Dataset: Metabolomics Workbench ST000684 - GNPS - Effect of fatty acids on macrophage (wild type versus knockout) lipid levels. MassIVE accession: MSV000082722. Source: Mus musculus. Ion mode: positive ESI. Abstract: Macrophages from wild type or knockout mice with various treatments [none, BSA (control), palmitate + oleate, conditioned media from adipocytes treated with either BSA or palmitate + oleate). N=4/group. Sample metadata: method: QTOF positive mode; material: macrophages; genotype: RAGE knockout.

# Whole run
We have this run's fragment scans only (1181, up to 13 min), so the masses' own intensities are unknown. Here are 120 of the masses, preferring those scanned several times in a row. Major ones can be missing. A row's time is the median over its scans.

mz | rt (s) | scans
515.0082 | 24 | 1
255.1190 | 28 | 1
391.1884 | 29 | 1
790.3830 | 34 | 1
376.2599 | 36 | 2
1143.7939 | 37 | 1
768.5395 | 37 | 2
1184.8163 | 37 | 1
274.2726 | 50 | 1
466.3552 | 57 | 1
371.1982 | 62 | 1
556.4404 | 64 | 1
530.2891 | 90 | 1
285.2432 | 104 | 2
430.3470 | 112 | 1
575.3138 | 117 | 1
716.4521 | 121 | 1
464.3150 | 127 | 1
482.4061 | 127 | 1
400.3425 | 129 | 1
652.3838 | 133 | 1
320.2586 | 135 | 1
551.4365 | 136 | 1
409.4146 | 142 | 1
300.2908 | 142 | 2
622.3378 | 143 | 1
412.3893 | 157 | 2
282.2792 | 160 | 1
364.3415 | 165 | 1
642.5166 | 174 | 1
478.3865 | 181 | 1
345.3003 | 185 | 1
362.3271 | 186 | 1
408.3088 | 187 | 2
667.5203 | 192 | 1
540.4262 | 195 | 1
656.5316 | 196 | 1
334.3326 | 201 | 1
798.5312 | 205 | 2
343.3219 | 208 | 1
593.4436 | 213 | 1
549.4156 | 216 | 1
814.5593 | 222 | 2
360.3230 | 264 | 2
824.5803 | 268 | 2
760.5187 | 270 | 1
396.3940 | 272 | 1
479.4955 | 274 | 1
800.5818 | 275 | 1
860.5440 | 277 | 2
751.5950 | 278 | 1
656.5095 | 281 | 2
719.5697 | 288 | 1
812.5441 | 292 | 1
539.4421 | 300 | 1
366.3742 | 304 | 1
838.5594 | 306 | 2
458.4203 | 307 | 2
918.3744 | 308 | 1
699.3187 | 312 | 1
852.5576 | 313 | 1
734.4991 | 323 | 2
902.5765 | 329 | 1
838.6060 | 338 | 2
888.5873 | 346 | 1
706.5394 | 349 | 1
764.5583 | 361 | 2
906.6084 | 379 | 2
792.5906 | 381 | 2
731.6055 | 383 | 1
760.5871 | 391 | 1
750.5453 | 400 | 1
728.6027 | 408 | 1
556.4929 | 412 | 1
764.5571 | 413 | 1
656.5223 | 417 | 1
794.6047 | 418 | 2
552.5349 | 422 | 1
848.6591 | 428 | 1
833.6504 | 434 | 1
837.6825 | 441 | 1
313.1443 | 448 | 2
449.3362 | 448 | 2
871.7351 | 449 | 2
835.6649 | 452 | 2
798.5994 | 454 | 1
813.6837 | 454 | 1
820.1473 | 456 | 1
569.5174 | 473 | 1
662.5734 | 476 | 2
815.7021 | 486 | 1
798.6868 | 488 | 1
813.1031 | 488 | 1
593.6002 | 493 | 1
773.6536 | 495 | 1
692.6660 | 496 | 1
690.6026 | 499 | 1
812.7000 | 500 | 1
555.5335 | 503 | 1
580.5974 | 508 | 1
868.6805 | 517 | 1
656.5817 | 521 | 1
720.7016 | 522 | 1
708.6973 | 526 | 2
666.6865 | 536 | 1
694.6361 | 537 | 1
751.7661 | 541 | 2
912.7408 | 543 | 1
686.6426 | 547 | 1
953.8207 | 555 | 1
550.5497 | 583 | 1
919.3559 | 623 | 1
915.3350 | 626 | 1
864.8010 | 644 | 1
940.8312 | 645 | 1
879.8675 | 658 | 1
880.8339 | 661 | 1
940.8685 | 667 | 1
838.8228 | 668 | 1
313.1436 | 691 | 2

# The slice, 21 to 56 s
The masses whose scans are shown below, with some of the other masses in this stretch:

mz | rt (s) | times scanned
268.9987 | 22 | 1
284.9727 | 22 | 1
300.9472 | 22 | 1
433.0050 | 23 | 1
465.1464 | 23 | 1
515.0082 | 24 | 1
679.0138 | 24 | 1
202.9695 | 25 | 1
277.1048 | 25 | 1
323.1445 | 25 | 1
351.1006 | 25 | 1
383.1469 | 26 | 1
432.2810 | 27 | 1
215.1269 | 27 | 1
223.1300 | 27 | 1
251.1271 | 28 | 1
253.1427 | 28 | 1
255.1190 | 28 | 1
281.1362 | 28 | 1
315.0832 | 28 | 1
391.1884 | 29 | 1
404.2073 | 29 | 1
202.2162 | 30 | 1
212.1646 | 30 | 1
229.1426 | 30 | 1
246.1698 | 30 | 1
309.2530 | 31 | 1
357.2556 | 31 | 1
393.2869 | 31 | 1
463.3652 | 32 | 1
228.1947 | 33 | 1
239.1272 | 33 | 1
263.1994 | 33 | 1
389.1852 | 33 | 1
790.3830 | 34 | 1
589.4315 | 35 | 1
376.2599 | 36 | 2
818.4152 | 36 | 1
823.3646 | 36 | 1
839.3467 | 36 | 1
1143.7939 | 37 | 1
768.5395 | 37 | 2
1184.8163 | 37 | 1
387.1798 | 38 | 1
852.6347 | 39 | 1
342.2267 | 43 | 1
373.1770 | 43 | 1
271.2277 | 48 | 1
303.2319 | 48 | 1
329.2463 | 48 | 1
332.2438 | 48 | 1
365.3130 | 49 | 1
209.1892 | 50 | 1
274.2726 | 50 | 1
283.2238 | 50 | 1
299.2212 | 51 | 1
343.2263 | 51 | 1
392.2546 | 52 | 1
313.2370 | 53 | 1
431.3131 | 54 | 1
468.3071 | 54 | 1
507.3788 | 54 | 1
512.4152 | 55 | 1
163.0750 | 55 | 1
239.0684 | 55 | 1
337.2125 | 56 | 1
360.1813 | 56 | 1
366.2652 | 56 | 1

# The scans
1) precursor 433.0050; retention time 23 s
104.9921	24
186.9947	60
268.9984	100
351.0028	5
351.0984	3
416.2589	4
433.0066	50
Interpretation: Reads as salt cluster ion (C10H15O10Na6+). (p = 0.83)

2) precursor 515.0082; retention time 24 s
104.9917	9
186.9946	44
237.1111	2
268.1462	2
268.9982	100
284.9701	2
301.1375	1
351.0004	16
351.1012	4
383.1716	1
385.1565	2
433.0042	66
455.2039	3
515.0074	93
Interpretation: Reads as salt cluster ion (C12H18O12Na7+). (p = 0.92)

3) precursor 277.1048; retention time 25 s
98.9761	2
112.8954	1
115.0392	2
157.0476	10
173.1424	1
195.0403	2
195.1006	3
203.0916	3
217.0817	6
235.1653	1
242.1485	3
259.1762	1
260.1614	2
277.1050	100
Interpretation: Ion formula probably C13H18NaO5+.

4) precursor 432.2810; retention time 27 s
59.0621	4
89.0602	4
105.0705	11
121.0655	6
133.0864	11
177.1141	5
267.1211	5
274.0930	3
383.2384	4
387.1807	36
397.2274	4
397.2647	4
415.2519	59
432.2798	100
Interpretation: [M+NH4]+ of C18H38O10, probably Nonaethylene glycol, OCCOCCOCCOCCOCCOCCOCCOCCOCCO. A better scan would help confirm this. (p = 0.77).
Possible structures for C18H38O10 [M+NH4]+ (probability): Nonaethylene glycol, OCCOCCOCCOCCOCCOCCOCCOCCOCCO: 0.77 | something else: 0.23
Assigned peaks: 89.0602 C4H9O2+ | 105.0705 C8H9+ | 121.0655 C8H9O+ | 133.0864 C6H13O3+ | 415.2519 C18H39O10+ | 432.2798 precursor

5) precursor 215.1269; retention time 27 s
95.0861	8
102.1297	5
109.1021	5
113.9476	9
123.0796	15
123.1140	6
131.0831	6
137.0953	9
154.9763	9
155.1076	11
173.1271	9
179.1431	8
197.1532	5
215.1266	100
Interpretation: Ion formula probably C11H19O4+. The call may need more than this one scan.

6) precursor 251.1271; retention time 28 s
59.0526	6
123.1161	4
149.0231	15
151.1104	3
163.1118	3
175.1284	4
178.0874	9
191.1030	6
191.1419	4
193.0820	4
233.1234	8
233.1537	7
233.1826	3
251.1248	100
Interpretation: By mass alone: 123.1161 C9H15+.

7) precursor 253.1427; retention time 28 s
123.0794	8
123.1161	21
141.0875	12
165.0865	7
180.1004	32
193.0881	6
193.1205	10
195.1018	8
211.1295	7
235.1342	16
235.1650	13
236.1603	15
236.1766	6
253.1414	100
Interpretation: Mass differences fit C2H4O2 to 193.1205. By mass alone: 123.1161 C9H15+.

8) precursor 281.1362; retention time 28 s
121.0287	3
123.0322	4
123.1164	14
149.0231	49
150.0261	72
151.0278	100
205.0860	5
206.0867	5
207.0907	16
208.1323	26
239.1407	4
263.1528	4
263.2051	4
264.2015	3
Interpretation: Ion formula probably C15H21O5+.

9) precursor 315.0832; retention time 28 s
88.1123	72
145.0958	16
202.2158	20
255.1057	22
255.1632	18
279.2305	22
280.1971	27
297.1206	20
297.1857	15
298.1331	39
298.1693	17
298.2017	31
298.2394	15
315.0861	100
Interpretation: By mass alone: 88.1123 C5H14N+.

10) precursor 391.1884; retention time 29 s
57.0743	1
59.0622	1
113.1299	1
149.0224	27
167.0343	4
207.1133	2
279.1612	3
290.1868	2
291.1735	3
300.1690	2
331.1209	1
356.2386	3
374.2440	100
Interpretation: Ion formula probably C20H32KO5+. Another ion of the same compound would help confirm this. Much of the strong signal is not assigned to this ion.

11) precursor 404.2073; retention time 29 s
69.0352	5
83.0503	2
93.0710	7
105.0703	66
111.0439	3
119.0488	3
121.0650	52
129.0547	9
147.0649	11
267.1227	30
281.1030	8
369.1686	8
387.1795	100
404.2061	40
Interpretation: C22H30NO6+; most likely C22H26O6 as [M+NH4]+. No structure assigned. (p = 0.99).
Possible structures for C22H26O6 [M+NH4]+ (probability): Cc1ccc(C2OC3COC(c4ccc(C)cc4)OC3C(C(O)CO)O2)cc1: 0.47 | Cc1cccc(C2OC3COC(c4cccc(C)c4)OC3C(C(O)CO)O2)c1: 0.06 | Cc1ccccc1C1OC2COC(c3ccccc3C)OC2C(C(O)CO)O1: 0.05 | Cc1ccc(C2OCC(C3OC(c4ccc(C)cc4)OC3C(O)CO)O2)cc1: 0.04 | something else: 0.38
Assigned peaks: 105.0703 C8H9+ | 121.0650 C8H9O+ | 129.0547 C6H9O3+ | 147.0649 C6H11O4+ | 267.1227 C14H19O5+ | 281.1030 C14H17O6+ | 369.1686 C22H25O5+ | 387.1795 C22H27O6+ | 404.2061 precursor

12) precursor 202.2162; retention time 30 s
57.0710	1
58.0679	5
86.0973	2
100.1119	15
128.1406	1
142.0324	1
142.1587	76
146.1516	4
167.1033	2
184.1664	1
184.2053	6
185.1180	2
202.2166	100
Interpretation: The ion is C12H28NO+. (p = 1.00).
Assigned peaks: 100.1119 C6H14N+ | 142.1587 C9H20N+ | 184.2053 C12H26N+ | 202.2166 precursor

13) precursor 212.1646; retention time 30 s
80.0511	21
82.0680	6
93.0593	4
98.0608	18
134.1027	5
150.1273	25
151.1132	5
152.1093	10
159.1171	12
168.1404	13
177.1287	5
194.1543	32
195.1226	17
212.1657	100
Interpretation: The ion is C12H22NO2+. (p = 0.98).
Assigned peaks: 98.0608 C5H8NO+ | 150.1273 C10H16N+ | 159.1171 C12H15+ | 194.1543 C12H20NO+ | 212.1657 precursor

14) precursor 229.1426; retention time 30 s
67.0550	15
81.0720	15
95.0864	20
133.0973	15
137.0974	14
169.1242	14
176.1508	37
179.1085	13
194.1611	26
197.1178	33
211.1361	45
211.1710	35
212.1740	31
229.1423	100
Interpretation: By mass alone: 95.0864 C7H11+, 67.0550 C5H7+.

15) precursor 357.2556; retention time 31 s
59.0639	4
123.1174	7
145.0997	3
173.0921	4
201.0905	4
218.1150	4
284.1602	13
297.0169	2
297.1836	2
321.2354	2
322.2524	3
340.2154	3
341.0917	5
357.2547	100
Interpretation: Mass differences fit 2 H2O to 321.2354. By mass alone: 123.1174 C9H15+.

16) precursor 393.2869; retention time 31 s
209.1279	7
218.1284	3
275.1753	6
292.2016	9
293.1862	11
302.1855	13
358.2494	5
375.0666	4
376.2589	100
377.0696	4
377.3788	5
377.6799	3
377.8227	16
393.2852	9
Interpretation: [M+NH4]+ of C21H33N3O3; best candidate, uncertain: CC(C)(C)C(=O)Nc1cc(NC(=O)C(C)(C)C)cc(NC(=O)C(C)(C)C)c1. (p = 0.63).
Possible structures for C21H33N3O3 [M+NH4]+ (probability): CC(C)(C)C(=O)Nc1cc(NC(=O)C(C)(C)C)cc(NC(=O)C(C)(C)C)c1: 0.63 | N-[3,5-bis(2-methylbutanoylamino)phenyl]-2-methylbutanamide, CCC(C)C(=O)Nc1cc(NC(=O)C(C)CC)cc(NC(=O)C(C)CC)c1: 0.05 | something else: 0.32
Assigned peaks: 209.1279 C11H17N2O2+ | 275.1753 C16H23N2O2+ | 292.2016 C16H26N3O2+ | 293.1862 C16H25N2O3+ | 358.2494 C21H32N3O2+ | 376.2589 C21H34N3O3+ | 393.2852 precursor

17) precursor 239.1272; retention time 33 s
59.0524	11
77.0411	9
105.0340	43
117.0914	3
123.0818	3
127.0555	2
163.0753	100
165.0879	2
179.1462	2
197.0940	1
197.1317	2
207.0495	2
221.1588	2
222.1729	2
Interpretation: C13H19O4+; most likely C13H18O4 as [M+H]+. No structure assigned. A better scan would help confirm this. (p = 0.89).
Possible structures for C13H18O4 [M+H]+ (probability): 1-(2-hydroxypropoxy)propan-2-yl benzoate, CC(O)COCC(C)OC(=O)c1ccccc1: 0.14 | 1-(1-hydroxypropan-2-yloxy)propan-2-yl benzoate, CC(CO)OCC(C)OC(=O)c1ccccc1: 0.04 | something else: 0.82
Assigned peaks: 105.0340 C7H5O+ | 163.0753 C10H11O2+

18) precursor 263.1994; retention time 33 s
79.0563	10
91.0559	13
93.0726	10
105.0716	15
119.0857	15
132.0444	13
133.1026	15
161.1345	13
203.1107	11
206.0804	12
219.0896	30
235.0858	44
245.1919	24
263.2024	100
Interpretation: By mass alone: 119.0857 C9H11+.

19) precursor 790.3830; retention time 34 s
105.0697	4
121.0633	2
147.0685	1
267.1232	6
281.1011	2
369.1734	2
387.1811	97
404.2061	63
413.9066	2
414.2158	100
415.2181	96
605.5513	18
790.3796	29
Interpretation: Ion formula probably C44H56NO12+. Another ion of the same compound would help confirm this. (p = 0.76).
Assigned peaks: 105.0697 C8H9+ | 267.1232 C14H19O5+ | 387.1811 C22H27O6+ | 404.2061 C22H30NO6+ | 415.2181 C17H35O11+ | 790.3796 precursor

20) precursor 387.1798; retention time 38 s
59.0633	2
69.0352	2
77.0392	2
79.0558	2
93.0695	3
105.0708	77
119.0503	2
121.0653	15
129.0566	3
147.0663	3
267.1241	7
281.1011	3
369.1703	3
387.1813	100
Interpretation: C22H27O6+; most likely C22H26O6 as [M+H]+. No structure assigned. (p = 0.89).
Possible structures for C22H26O6 [M+H]+ (probability): Cc1ccc(C2OC3COC(c4ccc(C)cc4)OC3C(C(O)CO)O2)cc1: 0.51 | Cc1ccc(C2OCC(C3OC(c4ccc(C)cc4)OC3C(O)CO)O2)cc1: 0.05 | Cc1ccc(C2OCC(C(O)C(O)C3COC(c4ccc(C)cc4)O3)O2)cc1: 0.04 | something else: 0.40
Assigned peaks: 105.0708 C8H9+ | 121.0653 C8H9O+ | 267.1241 C14H19O5+ | 281.1011 C14H17O6+ | 387.1813 precursor

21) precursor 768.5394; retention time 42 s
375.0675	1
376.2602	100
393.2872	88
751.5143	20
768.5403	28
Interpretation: [2M+NH4]+ of C21H33N3O3; best candidate, uncertain: CC(C)(C)C(=O)Nc1cc(NC(=O)C(C)(C)C)cc(NC(=O)C(C)(C)C)c1. Another ion of the same compound would help confirm this. (p = 0.64).
Assigned peaks: 376.2602 C21H34N3O3+ | 393.2872 C21H37N4O3+ | 751.5143 C42H67N6O6+ | 768.5403 precursor

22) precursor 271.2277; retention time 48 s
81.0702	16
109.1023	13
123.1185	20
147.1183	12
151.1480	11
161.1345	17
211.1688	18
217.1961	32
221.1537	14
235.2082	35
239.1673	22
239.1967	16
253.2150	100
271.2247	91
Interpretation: Mass differences fit 3 H2O to 217.1961. By mass alone: 151.1480 C11H19+, 81.0702 C6H9+.

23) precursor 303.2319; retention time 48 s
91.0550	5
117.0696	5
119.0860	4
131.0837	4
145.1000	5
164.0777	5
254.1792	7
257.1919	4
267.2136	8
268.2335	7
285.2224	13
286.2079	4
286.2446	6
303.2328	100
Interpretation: The ion is C20H31O2+.

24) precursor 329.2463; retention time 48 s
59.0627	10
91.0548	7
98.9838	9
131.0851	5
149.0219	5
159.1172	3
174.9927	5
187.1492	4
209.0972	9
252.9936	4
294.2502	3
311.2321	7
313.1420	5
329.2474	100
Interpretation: Ion formula probably C20H34NaO2+.

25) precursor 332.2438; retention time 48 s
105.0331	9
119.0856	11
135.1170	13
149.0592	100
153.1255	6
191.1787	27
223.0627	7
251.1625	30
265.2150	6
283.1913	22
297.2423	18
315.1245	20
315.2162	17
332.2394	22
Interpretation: Ion formula probably C17H34NO5+. (p = 0.53).
Assigned peaks: 105.0331 C7H5O+ | 119.0856 C9H11+ | 135.1170 C10H15+ | 149.0592 C9H9O2+ | 191.1787 C14H23+ | 251.1625 C15H23O3+ | 283.1913 C16H27O4+ | 315.2162 C17H31O5+ | 332.2394 precursor

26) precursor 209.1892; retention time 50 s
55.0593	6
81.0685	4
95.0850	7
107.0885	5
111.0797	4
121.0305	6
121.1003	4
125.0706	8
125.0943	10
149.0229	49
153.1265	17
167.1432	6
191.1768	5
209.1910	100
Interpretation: C14H25O+; most likely C14H24O as [M+H]+. No structure assigned.

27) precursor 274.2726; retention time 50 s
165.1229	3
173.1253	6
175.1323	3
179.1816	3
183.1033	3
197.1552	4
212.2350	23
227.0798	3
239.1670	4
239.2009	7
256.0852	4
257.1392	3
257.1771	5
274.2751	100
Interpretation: Ion formula probably C16H36NO2+. A better scan would help confirm this.

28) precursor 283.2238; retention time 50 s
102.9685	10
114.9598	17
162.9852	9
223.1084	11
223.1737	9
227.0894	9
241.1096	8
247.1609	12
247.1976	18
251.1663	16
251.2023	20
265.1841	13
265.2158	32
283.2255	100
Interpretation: Unassigned.

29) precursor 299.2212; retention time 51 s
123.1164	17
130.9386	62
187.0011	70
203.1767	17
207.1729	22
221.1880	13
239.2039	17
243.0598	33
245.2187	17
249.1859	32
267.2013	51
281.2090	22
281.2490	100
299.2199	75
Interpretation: Ion formula probably C17H31O4+.

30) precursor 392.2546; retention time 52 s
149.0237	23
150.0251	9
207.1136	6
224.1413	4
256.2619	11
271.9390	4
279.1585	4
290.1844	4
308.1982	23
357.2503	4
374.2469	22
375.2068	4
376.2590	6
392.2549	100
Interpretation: C21H34N3O4+; most likely C21H33N3O4 as [M+H]+. No structure assigned.

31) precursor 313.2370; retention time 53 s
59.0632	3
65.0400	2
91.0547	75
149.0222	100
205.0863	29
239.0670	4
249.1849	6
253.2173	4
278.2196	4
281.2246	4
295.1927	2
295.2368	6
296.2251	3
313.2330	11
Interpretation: Ion formula probably C18H33O4+. The call may need more than this one scan.

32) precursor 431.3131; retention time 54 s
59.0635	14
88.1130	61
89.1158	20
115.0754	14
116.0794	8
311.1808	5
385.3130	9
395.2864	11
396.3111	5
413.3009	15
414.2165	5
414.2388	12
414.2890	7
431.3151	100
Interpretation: Mass differences fit H2O to 413.3009. By mass alone: 88.1130 C5H14N+.

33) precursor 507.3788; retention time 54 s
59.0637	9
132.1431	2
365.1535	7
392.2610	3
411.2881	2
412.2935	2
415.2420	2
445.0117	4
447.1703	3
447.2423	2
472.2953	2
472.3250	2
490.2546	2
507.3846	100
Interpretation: Unassigned.

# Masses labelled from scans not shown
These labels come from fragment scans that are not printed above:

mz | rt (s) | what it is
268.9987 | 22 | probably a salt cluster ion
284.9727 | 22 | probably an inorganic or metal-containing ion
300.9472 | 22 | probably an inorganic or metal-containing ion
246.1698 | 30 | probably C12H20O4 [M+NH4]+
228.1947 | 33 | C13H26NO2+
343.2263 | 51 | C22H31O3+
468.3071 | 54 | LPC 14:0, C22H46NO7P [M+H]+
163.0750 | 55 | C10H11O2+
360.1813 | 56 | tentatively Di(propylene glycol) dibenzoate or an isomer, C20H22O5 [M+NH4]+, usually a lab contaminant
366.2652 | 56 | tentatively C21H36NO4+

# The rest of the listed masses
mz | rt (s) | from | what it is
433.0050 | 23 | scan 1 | probably a salt cluster ion
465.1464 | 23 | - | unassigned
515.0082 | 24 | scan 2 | probably a salt cluster ion
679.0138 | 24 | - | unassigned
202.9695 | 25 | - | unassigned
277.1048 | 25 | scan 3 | tentatively C13H18NaO5+
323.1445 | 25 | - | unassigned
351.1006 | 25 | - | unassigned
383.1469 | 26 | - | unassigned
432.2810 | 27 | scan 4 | likely Nonaethylene glycol, C18H38O10 [M+NH4]+, usually a lab contaminant
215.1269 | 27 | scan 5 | tentatively C11H19O4+
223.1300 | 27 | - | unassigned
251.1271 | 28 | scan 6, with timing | probably [M+Na]+ of the molecule that gives 246.1698 (C12H20O4)
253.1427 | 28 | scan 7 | unassigned
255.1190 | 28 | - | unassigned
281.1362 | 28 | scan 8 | tentatively C15H21O5+
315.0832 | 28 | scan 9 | unassigned
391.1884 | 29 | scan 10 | tentatively C20H32KO5+ (the spectrum may be mixed)
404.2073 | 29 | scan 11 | probably C22H26O6 [M+NH4]+
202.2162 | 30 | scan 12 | C12H28NO+
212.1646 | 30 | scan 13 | C12H22NO2+
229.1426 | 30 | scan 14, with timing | probably [M+H]+ of the molecule that gives 246.1698 (C12H20O4)
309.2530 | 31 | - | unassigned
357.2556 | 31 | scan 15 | unassigned
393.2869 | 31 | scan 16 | tentatively CC(C)(C)C(=O)Nc1cc(NC(=O)C(C)(C)C)cc(NC(=O)C(C)(C)C)c1, C21H33N3O3 [M+NH4]+, usually a lab contaminant
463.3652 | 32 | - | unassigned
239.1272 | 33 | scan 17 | probably C13H18O4 [M+H]+
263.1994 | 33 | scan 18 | unassigned
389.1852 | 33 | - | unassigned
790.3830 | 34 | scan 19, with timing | probably [2M+NH4]+ of the molecule that gives 387.1798 (C22H26O6)
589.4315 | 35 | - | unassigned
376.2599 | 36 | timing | probably [M+H]+ of the molecule that gives 393.2869 (C21H33N3O3), usually a lab contaminant
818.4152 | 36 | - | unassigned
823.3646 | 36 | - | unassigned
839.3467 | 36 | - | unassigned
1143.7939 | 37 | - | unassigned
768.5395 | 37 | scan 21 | tentatively CC(C)(C)C(=O)Nc1cc(NC(=O)C(C)(C)C)cc(NC(=O)C(C)(C)C)c1, C21H33N3O3 [2M+NH4]+, usually a lab contaminant
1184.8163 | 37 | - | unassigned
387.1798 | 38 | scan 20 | probably C22H26O6 [M+H]+
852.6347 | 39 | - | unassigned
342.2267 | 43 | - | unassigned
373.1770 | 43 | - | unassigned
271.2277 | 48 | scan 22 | unassigned
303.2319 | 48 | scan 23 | probably C20H31O2+
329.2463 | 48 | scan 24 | tentatively C20H34NaO2+
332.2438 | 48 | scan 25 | tentatively C17H34NO5+
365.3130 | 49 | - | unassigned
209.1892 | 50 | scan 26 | probably C14H24O [M+H]+
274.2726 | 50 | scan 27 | tentatively C16H36NO2+
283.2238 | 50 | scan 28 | unassigned
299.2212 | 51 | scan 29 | tentatively C17H31O4+
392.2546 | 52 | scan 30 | probably C21H33N3O4 [M+H]+
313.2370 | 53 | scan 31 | tentatively C18H33O4+
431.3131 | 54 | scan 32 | unassigned
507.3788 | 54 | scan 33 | unassigned
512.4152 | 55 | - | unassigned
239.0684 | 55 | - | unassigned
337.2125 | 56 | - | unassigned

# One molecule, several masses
- At 30 s, 3 masses probably come from one molecule, C12H20O4: 246.1698 [M+NH4]+, 229.1426 [M+H]+ and 251.1271 [M+Na]+.
- At 31 s, 2 masses probably come from one molecule, tentatively CC(C)(C)C(=O)Nc1cc(NC(=O)C(C)(C)C)cc(NC(=O)C(C)(C)C)c1 (C21H33N3O3), usually a lab contaminant: 393.2869 [M+NH4]+ and 376.2599 [M+H]+.
- At 38 s, 2 masses probably come from one molecule, C22H26O6: 387.1798 [M+H]+ and 790.3830 [2M+NH4]+.